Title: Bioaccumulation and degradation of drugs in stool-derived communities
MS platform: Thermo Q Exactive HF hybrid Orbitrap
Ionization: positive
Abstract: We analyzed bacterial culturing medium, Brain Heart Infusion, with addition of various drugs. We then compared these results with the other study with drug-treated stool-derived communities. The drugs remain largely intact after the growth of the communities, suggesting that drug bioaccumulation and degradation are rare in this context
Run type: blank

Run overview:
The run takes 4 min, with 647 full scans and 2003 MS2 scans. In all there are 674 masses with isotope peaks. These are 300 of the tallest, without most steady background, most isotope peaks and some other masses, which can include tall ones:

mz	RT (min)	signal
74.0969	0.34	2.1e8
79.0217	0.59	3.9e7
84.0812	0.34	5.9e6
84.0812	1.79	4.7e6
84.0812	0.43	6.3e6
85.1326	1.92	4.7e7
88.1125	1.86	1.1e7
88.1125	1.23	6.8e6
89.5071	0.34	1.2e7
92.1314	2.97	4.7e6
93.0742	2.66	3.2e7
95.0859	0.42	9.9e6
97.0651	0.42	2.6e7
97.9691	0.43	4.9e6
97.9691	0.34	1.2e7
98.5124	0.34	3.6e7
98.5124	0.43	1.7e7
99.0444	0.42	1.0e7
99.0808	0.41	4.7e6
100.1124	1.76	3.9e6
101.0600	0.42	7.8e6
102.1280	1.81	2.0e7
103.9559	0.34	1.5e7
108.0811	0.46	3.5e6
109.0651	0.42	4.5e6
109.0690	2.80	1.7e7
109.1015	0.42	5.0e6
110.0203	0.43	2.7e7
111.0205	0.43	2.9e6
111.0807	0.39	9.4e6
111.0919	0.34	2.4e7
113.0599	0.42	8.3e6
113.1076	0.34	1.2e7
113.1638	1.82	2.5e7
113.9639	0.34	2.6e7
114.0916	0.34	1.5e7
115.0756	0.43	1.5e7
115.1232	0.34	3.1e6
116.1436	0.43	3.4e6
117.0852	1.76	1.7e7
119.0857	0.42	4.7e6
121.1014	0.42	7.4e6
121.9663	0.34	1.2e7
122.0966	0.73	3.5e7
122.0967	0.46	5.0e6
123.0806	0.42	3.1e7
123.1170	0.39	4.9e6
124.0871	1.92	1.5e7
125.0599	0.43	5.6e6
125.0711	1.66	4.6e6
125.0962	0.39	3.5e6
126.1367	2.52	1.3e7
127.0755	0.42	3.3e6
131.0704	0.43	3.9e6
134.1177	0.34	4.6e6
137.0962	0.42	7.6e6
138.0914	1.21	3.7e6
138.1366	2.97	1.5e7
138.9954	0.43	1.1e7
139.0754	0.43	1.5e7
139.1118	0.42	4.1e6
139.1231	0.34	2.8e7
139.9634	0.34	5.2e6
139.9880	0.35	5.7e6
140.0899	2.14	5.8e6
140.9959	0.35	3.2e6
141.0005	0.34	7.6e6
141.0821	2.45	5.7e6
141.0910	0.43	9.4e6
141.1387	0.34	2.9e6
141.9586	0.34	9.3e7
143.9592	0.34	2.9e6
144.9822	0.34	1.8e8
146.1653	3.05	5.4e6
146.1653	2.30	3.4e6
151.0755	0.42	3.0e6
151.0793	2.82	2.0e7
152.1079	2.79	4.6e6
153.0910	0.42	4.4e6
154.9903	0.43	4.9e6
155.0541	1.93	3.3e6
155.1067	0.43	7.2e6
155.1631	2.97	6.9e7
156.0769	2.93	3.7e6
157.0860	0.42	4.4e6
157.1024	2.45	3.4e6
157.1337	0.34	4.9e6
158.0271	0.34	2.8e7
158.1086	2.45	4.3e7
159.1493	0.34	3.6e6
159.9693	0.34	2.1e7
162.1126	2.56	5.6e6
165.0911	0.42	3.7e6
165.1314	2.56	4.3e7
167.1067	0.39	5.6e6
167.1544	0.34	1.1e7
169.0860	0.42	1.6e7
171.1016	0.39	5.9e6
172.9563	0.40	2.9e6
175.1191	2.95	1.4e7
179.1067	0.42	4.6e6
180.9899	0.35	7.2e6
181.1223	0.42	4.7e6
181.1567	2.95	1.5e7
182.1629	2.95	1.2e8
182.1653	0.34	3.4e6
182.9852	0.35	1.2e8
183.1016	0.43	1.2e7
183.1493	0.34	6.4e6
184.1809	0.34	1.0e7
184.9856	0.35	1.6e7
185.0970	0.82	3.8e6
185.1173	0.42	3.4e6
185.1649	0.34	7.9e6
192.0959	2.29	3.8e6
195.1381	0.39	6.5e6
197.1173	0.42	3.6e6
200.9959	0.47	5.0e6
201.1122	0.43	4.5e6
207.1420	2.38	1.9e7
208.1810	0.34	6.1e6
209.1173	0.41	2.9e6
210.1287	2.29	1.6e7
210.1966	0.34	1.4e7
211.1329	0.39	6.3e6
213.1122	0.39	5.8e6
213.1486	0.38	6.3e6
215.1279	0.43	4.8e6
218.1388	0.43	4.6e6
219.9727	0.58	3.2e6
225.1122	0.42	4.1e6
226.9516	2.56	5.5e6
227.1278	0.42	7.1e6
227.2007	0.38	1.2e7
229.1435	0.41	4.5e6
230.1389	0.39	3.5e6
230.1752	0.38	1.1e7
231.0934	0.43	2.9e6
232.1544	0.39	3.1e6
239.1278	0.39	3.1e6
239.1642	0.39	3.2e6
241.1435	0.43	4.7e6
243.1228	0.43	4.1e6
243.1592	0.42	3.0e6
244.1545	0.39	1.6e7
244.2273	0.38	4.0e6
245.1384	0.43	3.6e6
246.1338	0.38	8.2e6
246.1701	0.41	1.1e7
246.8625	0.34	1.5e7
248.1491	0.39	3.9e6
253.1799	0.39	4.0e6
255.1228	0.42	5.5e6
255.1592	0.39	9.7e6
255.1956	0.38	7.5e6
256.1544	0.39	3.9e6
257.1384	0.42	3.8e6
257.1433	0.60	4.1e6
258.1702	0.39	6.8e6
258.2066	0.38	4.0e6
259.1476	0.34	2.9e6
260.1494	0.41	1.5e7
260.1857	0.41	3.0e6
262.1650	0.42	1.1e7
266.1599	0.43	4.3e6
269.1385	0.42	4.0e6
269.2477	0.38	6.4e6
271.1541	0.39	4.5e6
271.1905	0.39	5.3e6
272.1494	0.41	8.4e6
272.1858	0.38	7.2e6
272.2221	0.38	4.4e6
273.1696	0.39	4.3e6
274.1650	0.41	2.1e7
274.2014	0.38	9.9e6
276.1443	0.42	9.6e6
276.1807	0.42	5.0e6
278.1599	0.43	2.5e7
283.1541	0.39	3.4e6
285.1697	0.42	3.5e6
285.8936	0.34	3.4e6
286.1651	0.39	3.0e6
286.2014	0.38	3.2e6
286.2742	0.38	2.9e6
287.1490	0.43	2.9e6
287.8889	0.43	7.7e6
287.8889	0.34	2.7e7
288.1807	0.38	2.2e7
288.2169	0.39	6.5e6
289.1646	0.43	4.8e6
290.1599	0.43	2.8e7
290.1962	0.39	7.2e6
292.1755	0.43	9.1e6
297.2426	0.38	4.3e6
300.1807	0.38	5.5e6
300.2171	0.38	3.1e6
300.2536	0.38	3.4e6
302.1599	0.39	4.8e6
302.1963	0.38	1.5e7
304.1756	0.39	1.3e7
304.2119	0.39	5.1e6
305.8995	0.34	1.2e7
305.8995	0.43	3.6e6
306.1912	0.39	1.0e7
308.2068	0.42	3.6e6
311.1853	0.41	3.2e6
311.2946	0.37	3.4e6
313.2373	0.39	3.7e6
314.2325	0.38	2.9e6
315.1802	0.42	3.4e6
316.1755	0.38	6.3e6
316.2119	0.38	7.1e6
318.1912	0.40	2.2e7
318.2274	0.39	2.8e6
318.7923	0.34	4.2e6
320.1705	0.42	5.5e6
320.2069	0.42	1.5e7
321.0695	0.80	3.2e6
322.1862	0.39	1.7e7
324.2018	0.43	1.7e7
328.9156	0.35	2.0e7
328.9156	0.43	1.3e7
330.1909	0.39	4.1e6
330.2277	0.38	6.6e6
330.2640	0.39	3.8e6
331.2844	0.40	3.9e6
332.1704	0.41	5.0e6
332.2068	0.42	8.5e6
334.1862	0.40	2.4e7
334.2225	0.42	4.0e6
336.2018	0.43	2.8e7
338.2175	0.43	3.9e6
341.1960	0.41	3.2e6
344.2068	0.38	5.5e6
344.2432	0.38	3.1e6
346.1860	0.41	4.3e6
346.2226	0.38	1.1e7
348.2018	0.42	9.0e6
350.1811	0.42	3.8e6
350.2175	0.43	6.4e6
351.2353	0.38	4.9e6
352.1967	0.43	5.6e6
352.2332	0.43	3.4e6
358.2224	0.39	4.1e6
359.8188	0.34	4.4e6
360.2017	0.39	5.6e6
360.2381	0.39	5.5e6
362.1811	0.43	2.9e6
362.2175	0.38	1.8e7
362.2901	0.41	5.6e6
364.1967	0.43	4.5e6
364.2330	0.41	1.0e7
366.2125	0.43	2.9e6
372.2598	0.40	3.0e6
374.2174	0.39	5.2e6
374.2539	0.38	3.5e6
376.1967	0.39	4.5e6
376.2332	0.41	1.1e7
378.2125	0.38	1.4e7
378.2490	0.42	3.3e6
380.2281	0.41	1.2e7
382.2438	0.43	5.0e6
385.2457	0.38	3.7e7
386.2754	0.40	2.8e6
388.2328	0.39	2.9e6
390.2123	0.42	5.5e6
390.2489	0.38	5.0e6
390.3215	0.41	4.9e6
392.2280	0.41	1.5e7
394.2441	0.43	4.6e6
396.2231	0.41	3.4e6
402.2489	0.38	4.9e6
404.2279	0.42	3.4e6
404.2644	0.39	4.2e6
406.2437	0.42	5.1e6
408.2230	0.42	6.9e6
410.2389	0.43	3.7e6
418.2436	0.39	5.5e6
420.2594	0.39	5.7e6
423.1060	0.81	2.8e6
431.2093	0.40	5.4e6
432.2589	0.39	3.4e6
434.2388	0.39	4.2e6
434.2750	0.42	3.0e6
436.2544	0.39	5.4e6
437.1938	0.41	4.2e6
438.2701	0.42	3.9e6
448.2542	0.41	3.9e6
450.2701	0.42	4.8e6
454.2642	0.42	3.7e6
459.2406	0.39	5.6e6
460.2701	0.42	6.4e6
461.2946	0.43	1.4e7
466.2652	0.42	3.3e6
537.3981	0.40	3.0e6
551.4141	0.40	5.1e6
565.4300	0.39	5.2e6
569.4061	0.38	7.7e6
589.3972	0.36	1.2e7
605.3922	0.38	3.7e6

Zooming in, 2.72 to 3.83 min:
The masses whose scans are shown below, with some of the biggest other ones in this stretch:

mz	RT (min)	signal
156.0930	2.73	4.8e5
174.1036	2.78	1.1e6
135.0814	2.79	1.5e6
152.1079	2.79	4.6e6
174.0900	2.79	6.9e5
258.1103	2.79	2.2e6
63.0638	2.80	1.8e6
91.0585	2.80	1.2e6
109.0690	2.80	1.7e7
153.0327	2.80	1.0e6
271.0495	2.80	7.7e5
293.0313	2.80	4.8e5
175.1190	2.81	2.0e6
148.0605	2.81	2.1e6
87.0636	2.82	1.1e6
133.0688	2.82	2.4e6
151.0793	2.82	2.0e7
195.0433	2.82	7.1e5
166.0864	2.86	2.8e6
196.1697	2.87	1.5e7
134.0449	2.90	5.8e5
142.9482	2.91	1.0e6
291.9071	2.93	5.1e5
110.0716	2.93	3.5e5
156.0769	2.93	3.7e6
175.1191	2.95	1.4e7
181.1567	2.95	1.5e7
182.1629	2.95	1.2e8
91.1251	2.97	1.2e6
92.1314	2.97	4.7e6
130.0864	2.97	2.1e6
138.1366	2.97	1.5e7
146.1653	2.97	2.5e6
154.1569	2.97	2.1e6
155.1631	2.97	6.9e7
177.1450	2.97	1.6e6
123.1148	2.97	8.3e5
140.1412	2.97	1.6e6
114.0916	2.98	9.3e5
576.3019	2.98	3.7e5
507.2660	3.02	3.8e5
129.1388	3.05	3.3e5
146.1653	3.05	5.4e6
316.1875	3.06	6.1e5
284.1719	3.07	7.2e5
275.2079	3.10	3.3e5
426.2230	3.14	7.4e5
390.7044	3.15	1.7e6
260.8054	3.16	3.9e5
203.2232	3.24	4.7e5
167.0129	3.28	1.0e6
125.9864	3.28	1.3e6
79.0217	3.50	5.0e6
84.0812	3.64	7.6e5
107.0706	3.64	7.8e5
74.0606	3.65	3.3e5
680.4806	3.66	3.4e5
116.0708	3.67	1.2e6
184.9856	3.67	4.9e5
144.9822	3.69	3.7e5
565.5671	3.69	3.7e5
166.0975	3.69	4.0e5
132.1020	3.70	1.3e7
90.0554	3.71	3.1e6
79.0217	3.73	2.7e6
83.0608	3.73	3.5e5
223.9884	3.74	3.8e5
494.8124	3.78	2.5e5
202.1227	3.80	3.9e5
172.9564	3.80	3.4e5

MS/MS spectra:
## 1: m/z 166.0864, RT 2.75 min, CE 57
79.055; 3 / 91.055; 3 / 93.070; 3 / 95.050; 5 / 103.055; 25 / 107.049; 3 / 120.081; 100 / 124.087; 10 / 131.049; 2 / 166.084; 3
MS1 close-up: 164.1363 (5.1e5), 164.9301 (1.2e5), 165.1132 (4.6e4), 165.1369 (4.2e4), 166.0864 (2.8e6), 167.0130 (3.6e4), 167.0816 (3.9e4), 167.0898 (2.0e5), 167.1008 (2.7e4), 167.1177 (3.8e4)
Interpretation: [M+H]+, C9H11NO2, NC(Cc1ccccc1)C(=O)O, Phenylalanine [level 2] No standard was run, so an isomer is possible.
Peaks:
  120.081 = C8H10N+
  107.049 = C7H7O+
  103.055 = C8H7+
  95.050 = C6H7O+
  93.070 = C7H9+
  91.055 = C7H7+
  79.055 = C6H7+

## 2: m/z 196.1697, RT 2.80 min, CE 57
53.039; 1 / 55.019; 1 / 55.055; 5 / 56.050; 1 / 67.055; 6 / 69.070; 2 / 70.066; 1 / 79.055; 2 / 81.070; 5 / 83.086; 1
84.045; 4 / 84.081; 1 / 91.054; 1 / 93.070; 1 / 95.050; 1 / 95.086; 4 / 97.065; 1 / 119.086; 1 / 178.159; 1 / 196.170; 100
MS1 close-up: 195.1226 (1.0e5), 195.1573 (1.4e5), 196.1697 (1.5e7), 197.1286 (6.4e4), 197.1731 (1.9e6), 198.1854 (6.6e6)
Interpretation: C12H22NO+; most likely C12H21NO as [M+H]+. No structure assigned. Estimated probability 0.75.
Peaks:
  196.170 = C12H22NO+ precursor
  178.159 = C12H20N+
  119.086 = C9H11+
  97.065 = C6H9O+
  95.086 = C7H11+
  95.050 = C6H7O+
  93.070 = C7H9+
  91.054 = C7H7+
  84.081 = C5H10N+
  84.045 = C4H6NO+
  83.086 = C6H11+
  81.070 = C6H9+
  79.055 = C6H7+
  70.066 = C4H8N+
  69.070 = C5H9+
  67.055 = C5H7+
  56.050 = C3H6N+
  55.055 = C4H7+
  55.019 = C3H3O+
  53.039 = C4H5+
Possible structures for C12H21NO [M+H]+ (probability):
  16% 5-[(E)-oct-1-enyl]pyrrolidin-2-one, CCCCCCC=CC1CCC(=O)N1
  84% none of these

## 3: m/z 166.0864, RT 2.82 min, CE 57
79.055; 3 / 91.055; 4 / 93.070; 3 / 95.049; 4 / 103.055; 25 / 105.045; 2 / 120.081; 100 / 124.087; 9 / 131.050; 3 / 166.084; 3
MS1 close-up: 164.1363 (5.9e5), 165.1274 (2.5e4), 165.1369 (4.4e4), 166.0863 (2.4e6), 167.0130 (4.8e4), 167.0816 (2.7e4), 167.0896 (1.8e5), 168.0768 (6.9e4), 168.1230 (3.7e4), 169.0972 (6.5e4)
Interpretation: Phenylalanine, C9H11NO2, [M+H]+, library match (level 2). SMILES NC(Cc1ccccc1)C(=O)O.
Peaks:
  120.081 = C8H10N+
  103.055 = C8H7+
  95.049 = C6H7O+
  93.070 = C7H9+
  91.055 = C7H7+
  79.055 = C6H7+

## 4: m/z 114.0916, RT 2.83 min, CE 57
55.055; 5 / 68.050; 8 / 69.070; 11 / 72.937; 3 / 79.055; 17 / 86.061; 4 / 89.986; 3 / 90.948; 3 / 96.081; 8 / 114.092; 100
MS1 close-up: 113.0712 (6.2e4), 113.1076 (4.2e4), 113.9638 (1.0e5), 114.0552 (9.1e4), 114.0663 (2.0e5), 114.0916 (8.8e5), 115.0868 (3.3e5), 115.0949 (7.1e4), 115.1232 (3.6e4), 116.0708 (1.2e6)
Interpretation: Composition C6H12NO+; not identified further. Estimated probability 1.00.
Peaks:
  114.092 = C6H12NO+ precursor
  96.081 = C6H10N+
  86.061 = C4H8NO+
  79.055 = C6H7+
  69.070 = C5H9+
  68.050 = C4H6N+
  55.055 = C4H7+

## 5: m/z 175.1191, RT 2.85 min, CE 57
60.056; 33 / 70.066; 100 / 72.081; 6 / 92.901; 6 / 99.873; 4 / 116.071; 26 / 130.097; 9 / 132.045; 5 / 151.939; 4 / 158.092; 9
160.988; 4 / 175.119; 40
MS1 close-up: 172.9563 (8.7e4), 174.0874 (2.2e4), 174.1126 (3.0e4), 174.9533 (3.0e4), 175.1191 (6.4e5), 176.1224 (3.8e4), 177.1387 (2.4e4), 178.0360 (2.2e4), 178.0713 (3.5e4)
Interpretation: [M+H]+ of Arginine (C6H14N4O2); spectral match. N=C(N)NCCCC(N)C(=O)O.
Peaks:
  175.119 = C6H15N4O2+ precursor
  158.092 = C6H12N3O2+
  130.097 = C5H12N3O+
  116.071 = C5H10NO2+
  72.081 = C4H10N+
  70.066 = C4H8N+

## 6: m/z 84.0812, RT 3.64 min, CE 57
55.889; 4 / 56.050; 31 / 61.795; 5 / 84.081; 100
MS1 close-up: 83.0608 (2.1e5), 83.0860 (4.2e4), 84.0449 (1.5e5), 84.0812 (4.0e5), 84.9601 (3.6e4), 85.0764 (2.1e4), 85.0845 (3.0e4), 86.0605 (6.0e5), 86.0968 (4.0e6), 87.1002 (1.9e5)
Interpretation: Composition C5H10N+; not identified further. This scan alone may not settle the call. Estimated probability 0.98.
Peaks:
  84.081 = C5H10N+ precursor
  56.050 = C3H6N+
Possible structures for C5H9N [M+H]+ (probability):
  14% Pentanenitrile, CCCCC#N
  6% 2-Methylbutyronitrile, CCC(C)C#N
  80% none of these

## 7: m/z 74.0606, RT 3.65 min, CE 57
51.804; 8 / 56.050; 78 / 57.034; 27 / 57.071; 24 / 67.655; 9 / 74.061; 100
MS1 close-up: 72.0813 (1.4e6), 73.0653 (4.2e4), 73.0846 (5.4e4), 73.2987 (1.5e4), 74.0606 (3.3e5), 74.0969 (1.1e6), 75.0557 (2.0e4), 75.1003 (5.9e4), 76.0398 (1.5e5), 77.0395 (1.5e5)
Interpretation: Ion formula probably C3H8NO+. Estimated probability 0.89. The spectrum may be mixed.
Peaks:
  74.061 = C3H8NO+ precursor
  57.034 = C3H5O+
  56.050 = C3H6N+
Possible structures for C3H7NO [M+H]+ (probability):
  15% 2-aminoprop-2-en-1-ol, C=C(N)CO
  11% N-Methylacetamide, CNC(C)=O
  9% Propanamide, CCC(N)=O
  8% 3-aminoprop-2-en-1-ol, NC=CCO
  7% Aminoacetone, CC(=O)CN
  50% none of these

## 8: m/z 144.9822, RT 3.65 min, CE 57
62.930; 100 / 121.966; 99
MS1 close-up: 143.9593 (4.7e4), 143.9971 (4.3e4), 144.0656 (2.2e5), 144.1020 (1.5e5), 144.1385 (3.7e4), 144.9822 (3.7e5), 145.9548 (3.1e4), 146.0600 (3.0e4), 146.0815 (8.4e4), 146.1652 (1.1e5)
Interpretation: Reads as inorganic or metal-containing ion. Estimated probability 0.80.

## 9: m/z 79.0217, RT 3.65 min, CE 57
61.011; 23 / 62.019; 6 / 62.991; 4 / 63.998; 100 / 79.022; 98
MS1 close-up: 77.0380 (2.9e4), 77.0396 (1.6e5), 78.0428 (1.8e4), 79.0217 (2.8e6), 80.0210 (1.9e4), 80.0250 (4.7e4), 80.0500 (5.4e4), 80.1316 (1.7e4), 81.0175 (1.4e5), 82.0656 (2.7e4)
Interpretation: C2H6OS, seen as [M+H]+; assigned to Dimethyl sulfoxide, C[S+](C)[O-]. Estimated probability 0.90.
Peaks:
  79.022 = C2H7OS+ precursor
  61.011 = C2H5S+
Possible structures for C2H6OS [M+H]+ (probability):
  90% Dimethyl sulfoxide, C[S+](C)[O-]
  10% none of these

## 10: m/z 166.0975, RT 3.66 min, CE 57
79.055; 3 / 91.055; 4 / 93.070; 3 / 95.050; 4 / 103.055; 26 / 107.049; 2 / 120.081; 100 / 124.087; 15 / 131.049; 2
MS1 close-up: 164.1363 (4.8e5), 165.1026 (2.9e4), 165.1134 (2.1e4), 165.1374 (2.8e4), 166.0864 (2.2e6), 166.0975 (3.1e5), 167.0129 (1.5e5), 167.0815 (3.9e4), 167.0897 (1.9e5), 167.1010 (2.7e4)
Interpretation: C8H12N3O+; most likely C8H11N3O as [M+H]+. No structure assigned. The spectrum may be mixed.

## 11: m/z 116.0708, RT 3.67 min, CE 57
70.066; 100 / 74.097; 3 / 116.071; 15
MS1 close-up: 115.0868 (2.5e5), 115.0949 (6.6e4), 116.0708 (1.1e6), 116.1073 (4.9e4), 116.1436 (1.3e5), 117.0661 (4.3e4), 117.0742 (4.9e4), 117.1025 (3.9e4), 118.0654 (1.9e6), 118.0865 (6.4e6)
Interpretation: C5H10NO2+; most likely C5H9NO2 as [M+H]+. No structure assigned. Estimated probability 0.78. Likely class: Carboxylic acids and derivatives.
Peaks:
  116.071 = C5H10NO2+ precursor
  70.066 = C4H8N+
Possible structures for C5H9NO2 [M+H]+ (probability):
  41% Proline, O=C(O)C1CCCN1
  59% none of these

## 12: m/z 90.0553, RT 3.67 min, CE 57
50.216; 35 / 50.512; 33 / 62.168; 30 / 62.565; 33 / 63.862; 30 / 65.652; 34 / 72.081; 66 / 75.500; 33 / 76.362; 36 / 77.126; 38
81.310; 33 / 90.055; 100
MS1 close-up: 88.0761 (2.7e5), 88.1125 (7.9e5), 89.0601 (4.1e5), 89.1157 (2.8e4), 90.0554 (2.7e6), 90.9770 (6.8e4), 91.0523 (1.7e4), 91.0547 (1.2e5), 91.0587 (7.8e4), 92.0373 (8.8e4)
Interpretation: Composition C3H8NO2+; not identified further. This scan alone may not settle the call. Some main peaks are unassigned, so the spectrum may be mixed.

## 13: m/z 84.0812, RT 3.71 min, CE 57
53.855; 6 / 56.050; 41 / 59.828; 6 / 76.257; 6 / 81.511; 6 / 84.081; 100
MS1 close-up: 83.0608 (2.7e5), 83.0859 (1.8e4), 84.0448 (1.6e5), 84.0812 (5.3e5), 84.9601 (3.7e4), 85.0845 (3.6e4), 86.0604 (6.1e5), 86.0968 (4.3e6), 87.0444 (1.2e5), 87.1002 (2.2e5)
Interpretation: Composition C5H10N+; not identified further. This scan alone may not settle the call. Estimated probability 0.98.
Peaks:
  84.081 = C5H10N+ precursor
  56.050 = C3H6N+
Possible structures for C5H9N [M+H]+ (probability):
  14% Pentanenitrile, CCCCC#N
  6% 2-Methylbutyronitrile, CCC(C)C#N
  80% none of these

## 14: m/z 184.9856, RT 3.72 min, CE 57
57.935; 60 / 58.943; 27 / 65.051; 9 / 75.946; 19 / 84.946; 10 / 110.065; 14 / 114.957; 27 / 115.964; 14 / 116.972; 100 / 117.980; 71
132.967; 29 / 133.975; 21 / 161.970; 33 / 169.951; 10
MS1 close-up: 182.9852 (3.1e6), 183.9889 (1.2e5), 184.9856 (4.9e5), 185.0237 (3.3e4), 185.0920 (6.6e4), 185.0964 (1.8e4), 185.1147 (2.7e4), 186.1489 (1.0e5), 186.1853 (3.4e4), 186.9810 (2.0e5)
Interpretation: Reads as inorganic or metal-containing ion. Estimated probability 0.65.

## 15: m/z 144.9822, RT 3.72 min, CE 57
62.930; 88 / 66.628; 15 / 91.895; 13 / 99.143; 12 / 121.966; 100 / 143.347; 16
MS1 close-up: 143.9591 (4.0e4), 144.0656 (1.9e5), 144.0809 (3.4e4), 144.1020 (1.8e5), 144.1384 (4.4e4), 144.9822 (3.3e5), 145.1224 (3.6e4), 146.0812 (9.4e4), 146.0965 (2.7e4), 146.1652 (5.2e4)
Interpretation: Reads as inorganic or metal-containing ion. This scan alone may not settle the call. Estimated probability 0.78.

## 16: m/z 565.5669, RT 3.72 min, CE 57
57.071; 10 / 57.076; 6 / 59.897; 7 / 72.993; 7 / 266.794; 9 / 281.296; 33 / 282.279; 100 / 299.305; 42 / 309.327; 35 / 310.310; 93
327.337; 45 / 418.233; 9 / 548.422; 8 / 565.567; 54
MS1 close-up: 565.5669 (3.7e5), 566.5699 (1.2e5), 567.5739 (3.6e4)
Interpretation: Composition C36H73N2O2+; not identified further. Estimated probability 1.00.
Peaks:
  565.567 = C36H73N2O2+ precursor
  327.337 = C20H43N2O+
  310.310 = C20H40NO+
  309.327 = C20H41N2+
  281.296 = C18H37N2+
  57.071 = C4H9+

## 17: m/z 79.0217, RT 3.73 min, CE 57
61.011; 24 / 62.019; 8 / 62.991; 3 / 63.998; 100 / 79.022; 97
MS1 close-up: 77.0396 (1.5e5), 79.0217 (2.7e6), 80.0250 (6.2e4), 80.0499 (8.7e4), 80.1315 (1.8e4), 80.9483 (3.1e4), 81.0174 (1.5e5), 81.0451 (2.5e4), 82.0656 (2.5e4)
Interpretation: C2H6OS, seen as [M+H]+; assigned to Dimethyl sulfoxide, C[S+](C)[O-]. Estimated probability 0.90.
Peaks:
  79.022 = C2H7OS+ precursor
  61.011 = C2H5S+
Possible structures for C2H6OS [M+H]+ (probability):
  90% Dimethyl sulfoxide, C[S+](C)[O-]
  10% none of these

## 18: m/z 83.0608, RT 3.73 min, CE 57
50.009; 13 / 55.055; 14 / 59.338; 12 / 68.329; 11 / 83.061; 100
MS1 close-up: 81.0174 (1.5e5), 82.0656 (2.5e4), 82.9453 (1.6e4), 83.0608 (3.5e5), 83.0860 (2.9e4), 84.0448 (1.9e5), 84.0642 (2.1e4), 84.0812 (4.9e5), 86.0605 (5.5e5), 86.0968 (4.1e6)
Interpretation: Composition C4H7N2+; not identified further. This scan alone may not settle the call.

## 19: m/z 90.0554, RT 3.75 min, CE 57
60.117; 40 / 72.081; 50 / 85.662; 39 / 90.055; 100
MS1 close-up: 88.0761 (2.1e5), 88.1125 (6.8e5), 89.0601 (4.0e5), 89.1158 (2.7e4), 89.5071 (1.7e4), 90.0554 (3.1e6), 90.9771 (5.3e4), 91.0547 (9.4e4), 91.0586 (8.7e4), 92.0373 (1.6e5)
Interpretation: Composition C3H8NO2+; not identified further. This scan alone may not settle the call. Some main peaks are unassigned, so the spectrum may be mixed.

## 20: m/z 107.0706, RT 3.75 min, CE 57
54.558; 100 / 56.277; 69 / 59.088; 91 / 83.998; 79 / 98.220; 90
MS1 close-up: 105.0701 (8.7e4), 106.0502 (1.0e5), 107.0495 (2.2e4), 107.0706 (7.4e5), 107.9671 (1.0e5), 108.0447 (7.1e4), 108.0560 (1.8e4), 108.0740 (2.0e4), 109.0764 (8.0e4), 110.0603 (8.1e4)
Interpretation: Composition C4H11O3+; not identified further. May be an in-source fragment. Some main peaks are unassigned, so the spectrum may be mixed.

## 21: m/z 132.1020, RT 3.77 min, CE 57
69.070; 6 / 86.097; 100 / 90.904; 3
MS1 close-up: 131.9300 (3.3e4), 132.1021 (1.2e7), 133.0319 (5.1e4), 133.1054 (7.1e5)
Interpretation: C6H14NO2+; most likely C6H13NO2 as [M+H]+. No structure assigned. Estimated probability 0.79.
Peaks:
  86.097 = C5H12N+
  69.070 = C5H9+
Possible structures for C6H13NO2 [M+H]+ (probability):
  36% Leucine, CC(C)CC(N)C(=O)O
  7% Isoleucine, CCC(C)C(N)C(=O)O
  3% Norleucine, CCCCC(N)C(=O)O
  54% none of these

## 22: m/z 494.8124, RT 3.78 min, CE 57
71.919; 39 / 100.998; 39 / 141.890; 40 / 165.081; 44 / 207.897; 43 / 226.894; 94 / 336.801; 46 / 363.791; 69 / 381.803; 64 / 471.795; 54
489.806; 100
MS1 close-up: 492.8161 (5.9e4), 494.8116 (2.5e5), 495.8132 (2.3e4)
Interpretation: Reads as inorganic or metal-containing ion. Estimated probability 0.65.

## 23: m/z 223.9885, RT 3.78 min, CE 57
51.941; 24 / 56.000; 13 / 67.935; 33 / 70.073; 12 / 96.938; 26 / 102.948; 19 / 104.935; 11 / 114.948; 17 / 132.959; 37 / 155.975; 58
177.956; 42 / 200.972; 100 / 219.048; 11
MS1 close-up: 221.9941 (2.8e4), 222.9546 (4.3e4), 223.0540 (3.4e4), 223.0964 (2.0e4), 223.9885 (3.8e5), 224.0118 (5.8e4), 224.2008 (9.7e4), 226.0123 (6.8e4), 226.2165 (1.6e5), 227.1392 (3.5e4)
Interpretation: Reads as inorganic or metal-containing ion. Estimated probability 0.80.

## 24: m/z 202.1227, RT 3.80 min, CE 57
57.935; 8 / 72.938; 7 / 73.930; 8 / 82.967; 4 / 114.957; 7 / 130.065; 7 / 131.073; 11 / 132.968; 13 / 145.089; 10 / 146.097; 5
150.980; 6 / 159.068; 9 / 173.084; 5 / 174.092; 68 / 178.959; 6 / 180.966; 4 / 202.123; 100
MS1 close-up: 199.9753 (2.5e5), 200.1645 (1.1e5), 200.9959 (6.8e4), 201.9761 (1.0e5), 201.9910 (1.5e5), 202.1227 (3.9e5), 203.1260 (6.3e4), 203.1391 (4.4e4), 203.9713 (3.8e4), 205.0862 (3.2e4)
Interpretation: Tentatively 6-ethoxy-2,4-dimethylquinoline, CCOc1ccc2nc(C)cc(C)c2c1 (C13H15NO, [M+H]+). Estimated probability 0.63.
Peaks:
  202.123 = C13H16NO+ precursor
  174.092 = C11H12NO+
  159.068 = C10H9NO+•
  146.097 = C10H12N+
  145.089 = C10H11N+•
  131.073 = C9H9N+•
  130.065 = C9H8N+
Possible structures for C13H15NO [M+H]+ (probability):
  63% 6-ethoxy-2,4-dimethylquinoline, CCOc1ccc2nc(C)cc(C)c2c1
  37% none of these

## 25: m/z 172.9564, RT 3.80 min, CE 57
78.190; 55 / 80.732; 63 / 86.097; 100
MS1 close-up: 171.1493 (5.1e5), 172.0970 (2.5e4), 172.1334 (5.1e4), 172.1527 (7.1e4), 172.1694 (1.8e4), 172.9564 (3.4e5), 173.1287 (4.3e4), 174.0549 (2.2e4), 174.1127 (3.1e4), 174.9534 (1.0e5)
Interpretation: Reads as inorganic or metal-containing ion. This scan alone may not settle the call. Estimated probability 0.78.

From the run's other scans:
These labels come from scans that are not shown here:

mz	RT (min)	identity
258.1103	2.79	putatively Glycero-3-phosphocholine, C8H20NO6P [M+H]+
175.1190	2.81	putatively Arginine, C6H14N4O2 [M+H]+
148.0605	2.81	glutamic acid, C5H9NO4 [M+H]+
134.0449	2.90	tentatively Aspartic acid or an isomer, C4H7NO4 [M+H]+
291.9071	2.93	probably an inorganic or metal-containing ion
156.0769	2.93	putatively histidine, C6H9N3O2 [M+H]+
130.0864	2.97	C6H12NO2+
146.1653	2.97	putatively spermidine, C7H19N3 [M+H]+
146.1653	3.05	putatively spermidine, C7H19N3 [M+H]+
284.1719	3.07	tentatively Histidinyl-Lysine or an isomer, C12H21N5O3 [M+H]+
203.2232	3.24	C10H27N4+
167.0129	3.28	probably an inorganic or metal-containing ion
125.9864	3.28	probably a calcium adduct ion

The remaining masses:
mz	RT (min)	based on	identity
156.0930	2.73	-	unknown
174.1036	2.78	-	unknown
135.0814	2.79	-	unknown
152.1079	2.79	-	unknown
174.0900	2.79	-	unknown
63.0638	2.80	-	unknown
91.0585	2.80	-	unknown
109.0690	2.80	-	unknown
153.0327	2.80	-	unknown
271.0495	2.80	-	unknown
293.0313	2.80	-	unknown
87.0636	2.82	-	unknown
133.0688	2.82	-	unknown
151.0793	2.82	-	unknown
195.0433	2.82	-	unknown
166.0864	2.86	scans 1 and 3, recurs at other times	putatively Phenylalanine, C9H11NO2 [M+H]+ (perhaps background, or a peak's tail)
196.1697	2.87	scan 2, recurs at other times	probably C12H21NO [M+H]+ (perhaps background, or a peak's tail)
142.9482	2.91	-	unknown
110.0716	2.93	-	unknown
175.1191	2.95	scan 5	putatively Arginine, C6H14N4O2 [M+H]+
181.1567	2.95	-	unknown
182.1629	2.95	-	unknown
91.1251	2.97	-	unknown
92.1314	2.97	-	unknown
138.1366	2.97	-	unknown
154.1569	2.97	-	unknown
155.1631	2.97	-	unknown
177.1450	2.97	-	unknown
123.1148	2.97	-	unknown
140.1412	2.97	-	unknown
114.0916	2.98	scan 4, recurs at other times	C6H12NO+ (perhaps background, or a peak's tail)
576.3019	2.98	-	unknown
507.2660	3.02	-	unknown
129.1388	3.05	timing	probably [M+H-NH3]+ of the molecule that gives 146.1653 (putatively spermidine)
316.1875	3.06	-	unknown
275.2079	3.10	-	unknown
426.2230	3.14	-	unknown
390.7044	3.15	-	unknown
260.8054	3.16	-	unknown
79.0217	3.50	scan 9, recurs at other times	Dimethyl sulfoxide, C2H6OS [M+H]+, usually a lab contaminant (perhaps background, or a peak's tail)
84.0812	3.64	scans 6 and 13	probably C5H10N+
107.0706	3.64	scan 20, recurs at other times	probably C4H11O3+ (the spectrum may be mixed) (perhaps background, or a peak's tail)
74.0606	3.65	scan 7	tentatively C3H8NO+ (the spectrum may be mixed)
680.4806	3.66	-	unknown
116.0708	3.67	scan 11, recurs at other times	probably C5H9NO2 [M+H]+ (perhaps background, or a peak's tail)
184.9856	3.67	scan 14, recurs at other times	probably an inorganic or metal-containing ion (perhaps background, or a peak's tail)
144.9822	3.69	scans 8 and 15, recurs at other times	probably an inorganic or metal-containing ion (perhaps background, or a peak's tail)
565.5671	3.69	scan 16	C36H73N2O2+
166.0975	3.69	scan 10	probably C8H11N3O [M+H]+ (the spectrum may be mixed)
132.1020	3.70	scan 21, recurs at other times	probably C6H13NO2 [M+H]+ (perhaps background, or a peak's tail)
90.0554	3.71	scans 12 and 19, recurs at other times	probably C3H8NO2+ (the spectrum may be mixed) (perhaps background, or a peak's tail)
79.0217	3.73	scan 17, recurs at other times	Dimethyl sulfoxide, C2H6OS [M+H]+, usually a lab contaminant (perhaps background, or a peak's tail)
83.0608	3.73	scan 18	probably C4H7N2+
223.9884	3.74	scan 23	probably an inorganic or metal-containing ion
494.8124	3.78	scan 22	probably an inorganic or metal-containing ion
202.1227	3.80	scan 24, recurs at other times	tentatively 6-ethoxy-2,4-dimethylquinoline, C13H15NO [M+H]+ (perhaps background, or a peak's tail)
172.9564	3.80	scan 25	probably an inorganic or metal-containing ion

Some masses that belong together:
- At 3.05 min, 2 masses probably come from one molecule, putatively spermidine (C7H19N3): 146.1653 [M+H]+ and 129.1388 [M+H-NH3]+.